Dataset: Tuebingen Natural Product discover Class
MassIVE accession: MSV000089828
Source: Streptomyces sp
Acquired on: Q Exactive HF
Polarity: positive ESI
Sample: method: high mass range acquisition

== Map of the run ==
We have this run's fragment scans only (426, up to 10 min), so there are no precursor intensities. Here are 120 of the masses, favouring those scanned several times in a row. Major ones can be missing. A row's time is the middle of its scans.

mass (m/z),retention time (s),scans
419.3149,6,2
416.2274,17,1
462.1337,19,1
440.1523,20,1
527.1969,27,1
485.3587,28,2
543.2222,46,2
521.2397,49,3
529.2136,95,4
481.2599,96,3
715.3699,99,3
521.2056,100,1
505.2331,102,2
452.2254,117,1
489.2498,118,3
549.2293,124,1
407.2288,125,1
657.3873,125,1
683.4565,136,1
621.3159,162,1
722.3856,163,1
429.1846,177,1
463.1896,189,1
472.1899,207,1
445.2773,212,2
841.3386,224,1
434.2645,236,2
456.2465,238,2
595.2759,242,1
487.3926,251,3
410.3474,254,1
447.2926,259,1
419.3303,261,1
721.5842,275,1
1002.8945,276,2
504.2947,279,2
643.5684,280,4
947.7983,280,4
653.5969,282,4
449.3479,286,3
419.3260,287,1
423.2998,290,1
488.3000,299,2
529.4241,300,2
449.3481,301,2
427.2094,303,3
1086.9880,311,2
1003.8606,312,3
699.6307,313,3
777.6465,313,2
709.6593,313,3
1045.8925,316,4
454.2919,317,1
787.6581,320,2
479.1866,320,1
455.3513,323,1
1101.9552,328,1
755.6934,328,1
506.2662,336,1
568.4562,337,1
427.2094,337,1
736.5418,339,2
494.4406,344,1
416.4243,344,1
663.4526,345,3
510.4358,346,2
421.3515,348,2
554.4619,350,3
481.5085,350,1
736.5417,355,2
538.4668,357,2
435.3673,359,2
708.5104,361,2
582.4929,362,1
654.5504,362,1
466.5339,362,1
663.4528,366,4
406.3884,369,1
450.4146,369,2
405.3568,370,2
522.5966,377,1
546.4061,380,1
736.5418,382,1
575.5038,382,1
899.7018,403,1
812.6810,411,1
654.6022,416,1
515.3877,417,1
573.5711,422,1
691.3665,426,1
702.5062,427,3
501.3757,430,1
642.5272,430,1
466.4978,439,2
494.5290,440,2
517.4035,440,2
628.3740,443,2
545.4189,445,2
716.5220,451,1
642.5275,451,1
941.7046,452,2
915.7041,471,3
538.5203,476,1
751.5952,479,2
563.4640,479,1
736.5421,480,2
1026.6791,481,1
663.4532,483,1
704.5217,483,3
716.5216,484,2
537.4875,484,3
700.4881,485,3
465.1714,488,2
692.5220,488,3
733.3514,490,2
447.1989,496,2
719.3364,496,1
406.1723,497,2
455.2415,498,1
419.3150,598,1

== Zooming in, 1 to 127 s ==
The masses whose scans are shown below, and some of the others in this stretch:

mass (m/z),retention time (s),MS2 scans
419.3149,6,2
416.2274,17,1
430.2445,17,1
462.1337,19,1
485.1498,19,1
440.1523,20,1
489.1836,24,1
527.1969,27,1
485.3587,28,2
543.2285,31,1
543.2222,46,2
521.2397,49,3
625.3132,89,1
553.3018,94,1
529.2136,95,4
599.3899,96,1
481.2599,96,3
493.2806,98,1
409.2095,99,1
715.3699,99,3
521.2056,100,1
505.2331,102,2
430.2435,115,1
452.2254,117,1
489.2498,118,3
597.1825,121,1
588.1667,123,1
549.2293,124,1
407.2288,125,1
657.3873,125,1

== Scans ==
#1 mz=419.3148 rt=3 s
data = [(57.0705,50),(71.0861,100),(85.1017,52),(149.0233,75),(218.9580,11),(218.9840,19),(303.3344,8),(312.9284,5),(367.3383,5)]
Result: Likely formula C26H42O4 ([M+H]+, ion C26H43O4+). Likely class: Benzene and substituted derivatives.
Assigned peaks: 57.0705: C4H9+ | 71.0861: C5H11+ | 85.1017: C6H13+ | 149.0233: C8H5O3+

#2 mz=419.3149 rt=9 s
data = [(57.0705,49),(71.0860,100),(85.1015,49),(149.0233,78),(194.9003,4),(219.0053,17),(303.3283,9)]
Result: Likely formula C26H42O4 ([M+H]+, ion C26H43O4+).
Assigned peaks: 57.0705: C4H9+ | 71.0860: C5H11+ | 85.1015: C6H13+ | 149.0233: C8H5O3+

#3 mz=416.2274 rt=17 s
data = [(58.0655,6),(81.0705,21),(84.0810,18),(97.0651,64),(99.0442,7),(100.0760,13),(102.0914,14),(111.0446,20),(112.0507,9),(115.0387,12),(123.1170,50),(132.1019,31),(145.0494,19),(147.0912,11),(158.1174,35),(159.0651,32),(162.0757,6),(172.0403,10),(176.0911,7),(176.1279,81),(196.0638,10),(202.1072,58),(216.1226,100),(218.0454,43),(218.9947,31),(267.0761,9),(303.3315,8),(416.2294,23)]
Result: Ion formula probably C20H34NO8+.
Assigned peaks: 58.0655: C3H8N+ | 81.0705: C6H9+ | 84.0810: C5H10N+ | 97.0651: C6H9O+ | 99.0442: C5H7O2+ | 100.0760: C5H10NO+ | 102.0914: C5H12NO+ | 111.0446: C6H7O2+ | 115.0387: C5H7O3+ | 123.1170: C9H15+ | 132.1019: C6H14NO2+ | 145.0494: C6H9O4+ | 158.1174: C8H16NO2+ | 159.0651: C7H11O4+ | 162.0757: C6H12NO4+ | 172.0403: C10H6NO2+ | 176.0911: C7H14NO4+ | 176.1279: C8H18NO3+ | 202.1072: C9H16NO4+ | 216.1226: C10H18NO4+ | 218.0454: C11H8NO4+ | 416.2294: C20H34NO8+ precursor

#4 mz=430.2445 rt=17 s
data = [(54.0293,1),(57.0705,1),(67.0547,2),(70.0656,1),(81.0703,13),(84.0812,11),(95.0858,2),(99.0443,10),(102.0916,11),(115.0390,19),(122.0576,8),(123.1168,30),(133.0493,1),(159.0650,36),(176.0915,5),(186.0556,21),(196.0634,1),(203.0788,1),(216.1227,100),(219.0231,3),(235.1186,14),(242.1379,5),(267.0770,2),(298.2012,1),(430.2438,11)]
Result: [M+H]+ of C21H35NO8; a weak lead is COC(=O)CCC(=O)OCCN1C(C)(C)CC(OC(=O)CCC(=O)OC)CC1(C)C or something close to it.
Assigned peaks: 81.0703: C6H9+ | 84.0812: C5H10N+ | 99.0443: C5H7O2+ | 102.0916: C5H12NO+ | 115.0390: C5H7O3+ | 123.1168: C9H15+ | 159.0650: C7H11O4+ | 176.0915: C7H14NO4+ | 186.0556: C11H8NO2+ | 216.1227: C10H18NO4+ | 235.1186: C10H19O6+ | 430.2438: C21H36NO8+ precursor
Ranked candidates for C21H35NO8 [M+H]+: COC(=O)CCC(=O)OCCN1C(C)(C)CC(OC(=O)CCC(=O)OC)CC1(C)C 44% | none of these 56%

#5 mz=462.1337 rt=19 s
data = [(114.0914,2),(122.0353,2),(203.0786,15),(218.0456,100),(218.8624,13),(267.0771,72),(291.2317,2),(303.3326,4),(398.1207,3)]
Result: Formula candidates: C21H24N3O7S+, score 0.09.

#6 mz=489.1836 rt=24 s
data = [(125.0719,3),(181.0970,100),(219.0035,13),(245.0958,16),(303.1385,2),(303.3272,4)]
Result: Ion formula probably C20H33N4O6S2+.
Assigned peaks: 181.0970: C9H13N2O2+

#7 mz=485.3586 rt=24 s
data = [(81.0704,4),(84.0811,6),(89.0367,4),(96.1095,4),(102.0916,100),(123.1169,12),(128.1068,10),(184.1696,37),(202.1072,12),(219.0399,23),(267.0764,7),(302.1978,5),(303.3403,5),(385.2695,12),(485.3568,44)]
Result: Tentatively CC1(C)CC(OC(=O)CCC(=O)OC2CC(C)(C)N(CCO)C(C)(C)C2)CC(C)(C)N1CCO (C26H48N2O6, [M+H]+).
Assigned peaks: 84.0811: C5H10N+ | 102.0916: C5H12NO+ | 123.1169: C9H15+ | 128.1068: C7H14NO+ | 184.1696: C11H22NO+ | 202.1072: C9H16NO4+ | 385.2695: C20H37N2O5+ | 485.3568: C26H49N2O6+ precursor
Ranked candidates for C26H48N2O6 [M+H]+: CC1(C)CC(OC(=O)CCC(=O)OC2CC(C)(C)N(CCO)C(C)(C)C2)CC(C)(C)N1CCO 69% | CCON1C(C)(C)CC(OC(=O)CCC(=O)OC2CC(C)(C)N(OCC)C(C)(C)C2)CC1(C)C 4% | none of these 27%

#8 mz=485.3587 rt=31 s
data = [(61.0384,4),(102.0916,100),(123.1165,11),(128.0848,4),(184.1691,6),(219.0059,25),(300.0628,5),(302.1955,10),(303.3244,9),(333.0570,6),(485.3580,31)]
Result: Tentatively CC1(C)CC(OC(=O)CCC(=O)OC2CC(C)(C)N(CCO)C(C)(C)C2)CC(C)(C)N1CCO (C26H48N2O6, [M+H]+).
Assigned peaks: 102.0916: C5H12NO+ | 123.1165: C9H15+ | 184.1691: C11H22NO+ | 485.3580: C26H49N2O6+ precursor
Ranked candidates for C26H48N2O6 [M+H]+: CC1(C)CC(OC(=O)CCC(=O)OC2CC(C)(C)N(CCO)C(C)(C)C2)CC(C)(C)N1CCO 69% | CCON1C(C)(C)CC(OC(=O)CCC(=O)OC2CC(C)(C)N(OCC)C(C)(C)C2)CC1(C)C 4% | none of these 27%

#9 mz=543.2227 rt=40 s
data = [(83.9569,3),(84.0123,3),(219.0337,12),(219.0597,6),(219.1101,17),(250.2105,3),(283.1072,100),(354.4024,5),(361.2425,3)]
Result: Ion formula probably C28H32N4NaO6+. Another ion of the same compound would help confirm this.
Assigned peaks: 219.0597: C5H12N2NaO6+ | 219.1101: C10H16N2NaO2+ | 283.1072: C16H15N2O3+

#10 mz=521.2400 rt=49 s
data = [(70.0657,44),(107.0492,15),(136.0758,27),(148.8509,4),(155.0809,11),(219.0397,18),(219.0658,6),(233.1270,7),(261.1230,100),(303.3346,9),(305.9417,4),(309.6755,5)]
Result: The ion is C28H33N4O6+. Likely class: Carboxylic acids and derivatives.
Assigned peaks: 70.0657: C4H8N+ | 107.0492: C7H7O+ | 136.0758: C8H10NO+ | 155.0809: C7H11N2O2+ | 219.0397: C10H7N2O4+ | 219.0658: C12H11O4+ | 261.1230: C14H17N2O3+

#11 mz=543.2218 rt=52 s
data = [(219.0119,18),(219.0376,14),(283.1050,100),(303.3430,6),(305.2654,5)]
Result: The ion is C28H32N4NaO6+. Another ion of the same compound would help confirm this.
Assigned peaks: 219.0119: C6H4N4NaO4+ | 219.0376: C8H8N2NaO4+

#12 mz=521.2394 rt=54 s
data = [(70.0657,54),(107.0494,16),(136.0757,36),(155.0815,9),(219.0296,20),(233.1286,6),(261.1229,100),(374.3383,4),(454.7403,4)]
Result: The ion is C28H33N4O6+.
Assigned peaks: 70.0657: C4H8N+ | 107.0494: C7H7O+ | 136.0757: C8H10NO+ | 155.0815: C7H11N2O2+ | 233.1286: C13H17N2O2+ | 261.1229: C14H17N2O3+

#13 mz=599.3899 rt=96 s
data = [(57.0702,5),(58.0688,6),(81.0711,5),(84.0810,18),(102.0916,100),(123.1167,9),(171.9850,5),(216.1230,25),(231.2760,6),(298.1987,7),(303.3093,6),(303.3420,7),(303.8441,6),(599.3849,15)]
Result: Formula candidates: C31H55N2O9+, score 0.40. By mass alone: 123.1167 C9H15+, 102.0916 C5H12NO+, 84.0810 C5H10N+. Possible markers: 84.0810 (lysine or pipecolate immonium).

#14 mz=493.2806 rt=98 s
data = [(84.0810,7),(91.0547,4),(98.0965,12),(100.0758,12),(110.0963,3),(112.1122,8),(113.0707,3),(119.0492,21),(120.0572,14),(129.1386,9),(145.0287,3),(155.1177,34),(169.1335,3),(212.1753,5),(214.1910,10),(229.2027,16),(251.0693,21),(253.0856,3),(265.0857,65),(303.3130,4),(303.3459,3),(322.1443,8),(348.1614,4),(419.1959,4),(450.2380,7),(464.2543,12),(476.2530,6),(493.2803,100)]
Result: [M+H]+ of C28H36N4O4; a weak lead is O=C1C2c3cc(ccc3OC2c2ccc(O)cc2)C2CC(O)=NCCCN1CCCCNCCCN2 or something close to it. Likely class: 2-arylbenzofuran flavonoids.
Assigned peaks: 84.0810: C5H10N+ | 91.0547: C7H7+ | 98.0965: C6H12N+ | 100.0758: C5H10NO+ | 110.0963: C7H12N+ | 112.1122: C7H14N+ | 113.0707: C5H9N2O+ | 119.0492: C8H7O+ | 120.0572: C8H8O+• | 129.1386: C7H17N2+ | 145.0287: C9H5O2+ | 155.1177: C8H15N2O+ | 169.1335: C9H17N2O+ | 212.1753: C11H22N3O+ | 214.1910: C11H24N3O+ | 229.2027: C11H25N4O+ | 251.0693: C14H9N3O2+• | 253.0856: C16H13O3+ | 265.0857: C17H13O3+ | 322.1443: C20H20NO3+ | 419.1959: C25H27N2O4+ (C3H10N2 lost) | 450.2380: C26H32N3O4+ (C2H5N lost) | 464.2543: C27H34N3O4+ (CH3N lost) | 493.2803: C28H37N4O4+ precursor
Ranked candidates for C28H36N4O4 [M+H]+: O=C1C2c3cc(ccc3OC2c2ccc(O)cc2)C2CC(O)=NCCCN1CCCCNCCCN2 30% | O=C1CC2NCCCNCCCCN(CCCN1)C(=O)C=Cc1ccc(O)c(c1)Oc1ccc2cc1 12% | O=C1CC2NCCCNCCCCN(CCCN1)C(=O)C1c3c(cccc32)OC1c1ccc(O)cc1 11% | O=C1CC2NCCCCNCCCN(CCCN1)C(=O)C1c3cc2ccc3OC1c1ccc(O)cc1 6% | none of these 41%

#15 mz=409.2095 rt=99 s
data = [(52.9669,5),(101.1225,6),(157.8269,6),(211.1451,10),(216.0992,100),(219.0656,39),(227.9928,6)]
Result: Ion formula probably C22H30N2NaO4+.
Assigned peaks: 216.0992: C11H15NNaO2+ | 219.0656: C12H11O4+

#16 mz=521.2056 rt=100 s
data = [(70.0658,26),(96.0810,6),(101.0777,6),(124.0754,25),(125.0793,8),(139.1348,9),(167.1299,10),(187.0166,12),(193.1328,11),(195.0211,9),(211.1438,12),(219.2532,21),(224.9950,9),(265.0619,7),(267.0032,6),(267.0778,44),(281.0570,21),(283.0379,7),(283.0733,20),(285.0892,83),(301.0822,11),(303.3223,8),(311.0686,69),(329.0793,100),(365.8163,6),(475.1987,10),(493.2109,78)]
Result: Neutral losses: CO to 493.2109. By mass alone: 124.0754 C7H10NO+, 96.0810 C6H10N+.

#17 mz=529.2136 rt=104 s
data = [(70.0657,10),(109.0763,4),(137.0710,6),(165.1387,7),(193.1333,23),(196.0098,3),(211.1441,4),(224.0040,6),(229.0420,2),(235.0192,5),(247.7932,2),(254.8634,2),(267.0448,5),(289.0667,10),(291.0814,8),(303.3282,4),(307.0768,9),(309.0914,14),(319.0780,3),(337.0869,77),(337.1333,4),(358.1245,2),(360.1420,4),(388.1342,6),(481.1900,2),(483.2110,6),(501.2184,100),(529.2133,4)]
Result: By mass alone: 165.1387 C10H17N2+, 137.0710 C7H9N2O+, 70.0657 C4H8N+.

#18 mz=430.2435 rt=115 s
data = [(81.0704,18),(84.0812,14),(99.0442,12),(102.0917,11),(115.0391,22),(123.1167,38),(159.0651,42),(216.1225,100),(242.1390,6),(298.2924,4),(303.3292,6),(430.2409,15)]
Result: Tentatively COC(=O)CCC(=O)OCCN1C(C)(C)CC(OC(=O)CCC(=O)OC)CC1(C)C (C21H35NO8, [M+H]+). Likely class: Carboxylic acids and derivatives.
Assigned peaks: 81.0704: C6H9+ | 84.0812: C5H10N+ | 99.0442: C5H7O2+ | 102.0917: C5H12NO+ | 115.0391: C5H7O3+ | 123.1167: C9H15+ | 159.0651: C7H11O4+ | 216.1225: C10H18NO4+ | 242.1390: C12H20NO4+ | 430.2409: C21H36NO8+ precursor
Ranked candidates for C21H35NO8 [M+H]+: COC(=O)CCC(=O)OCCN1C(C)(C)CC(OC(=O)CCC(=O)OC)CC1(C)C 61% | none of these 39%

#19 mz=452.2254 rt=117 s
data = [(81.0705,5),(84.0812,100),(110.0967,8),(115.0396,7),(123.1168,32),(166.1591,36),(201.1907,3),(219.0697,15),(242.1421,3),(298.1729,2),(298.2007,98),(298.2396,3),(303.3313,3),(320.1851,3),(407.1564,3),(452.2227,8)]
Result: Appears at about the same time as scan 18, and together they fit one molecule, C21H35NO8, as [M+H]+ there and [M+Na]+ here. Tentatively COC(=O)CCC(=O)OCCN1C(C)(C)CC(OC(=O)CCC(=O)OC)CC1(C)C (C21H35NO8, [M+Na]+).
Assigned peaks: 81.0705: C6H9+ | 84.0812: C5H10N+ | 110.0967: C7H12N+ | 115.0396: C5H7O3+ | 123.1168: C9H15+ | 166.1591: C11H20N+ | 298.2007: C16H28NO4+ | 452.2227: C21H35NNaO8+ precursor
Ranked candidates for C21H35NO8 [M+Na]+: COC(=O)CCC(=O)OCCN1C(C)(C)CC(OC(=O)CCC(=O)OC)CC1(C)C 52% | none of these 48%

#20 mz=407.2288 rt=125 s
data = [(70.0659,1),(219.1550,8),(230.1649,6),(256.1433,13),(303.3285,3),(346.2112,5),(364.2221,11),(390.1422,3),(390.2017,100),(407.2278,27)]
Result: Ion formula probably C20H31N4O5+.
Assigned peaks: 230.1649: C14H20N3+ | 390.2017: C20H28N3O5+ (NH3 lost) | 407.2278: C20H31N4O5+ precursor

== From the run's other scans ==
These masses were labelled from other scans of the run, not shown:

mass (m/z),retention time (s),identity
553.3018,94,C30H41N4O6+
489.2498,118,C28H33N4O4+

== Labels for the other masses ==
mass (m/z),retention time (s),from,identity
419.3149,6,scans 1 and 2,probably C26H42O4 [M+H]+
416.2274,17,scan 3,tentatively C20H34NO8+
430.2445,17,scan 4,"tentatively COC(=O)CCC(=O)OCCN1C(C)(C)CC(OC(=O)CCC(=O)OC)CC1(C)C or an isomer, C21H35NO8 [M+H]+, usually a lab contaminant"
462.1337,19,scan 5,unknown
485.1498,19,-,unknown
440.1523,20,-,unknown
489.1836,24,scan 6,tentatively C20H33N4O6S2+
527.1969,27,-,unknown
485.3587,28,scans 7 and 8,"tentatively CC1(C)CC(OC(=O)CCC(=O)OC2CC(C)(C)N(CCO)C(C)(C)C2)CC(C)(C)N1CCO, C26H48N2O6 [M+H]+, usually a lab contaminant"
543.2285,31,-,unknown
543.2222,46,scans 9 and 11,tentatively C28H32N4NaO6+
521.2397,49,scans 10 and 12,C28H33N4O6+
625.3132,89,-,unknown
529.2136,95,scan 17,unknown
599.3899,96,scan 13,unknown
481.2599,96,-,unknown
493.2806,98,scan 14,"tentatively O=C1C2c3cc(ccc3OC2c2ccc(O)cc2)C2CC(O)=NCCCN1CCCCNCCCN2 or an isomer, C28H36N4O4 [M+H]+"
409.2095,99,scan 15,tentatively C22H30N2NaO4+
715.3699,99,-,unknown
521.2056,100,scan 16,unknown
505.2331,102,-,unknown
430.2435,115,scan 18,"tentatively COC(=O)CCC(=O)OCCN1C(C)(C)CC(OC(=O)CCC(=O)OC)CC1(C)C, C21H35NO8 [M+H]+, usually a lab contaminant"
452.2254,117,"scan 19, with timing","probably [M+Na]+ of the molecule that gives 430.2435 (C21H35NO8), usually a lab contaminant"
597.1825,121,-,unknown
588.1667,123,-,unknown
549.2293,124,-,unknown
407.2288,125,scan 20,tentatively C20H31N4O5+
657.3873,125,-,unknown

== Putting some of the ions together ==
- At 115 s, 2 masses probably come from one molecule, tentatively COC(=O)CCC(=O)OCCN1C(C)(C)CC(OC(=O)CCC(=O)OC)CC1(C)C (C21H35NO8), usually a lab contaminant: 430.2435 [M+H]+ and 452.2254 [M+Na]+.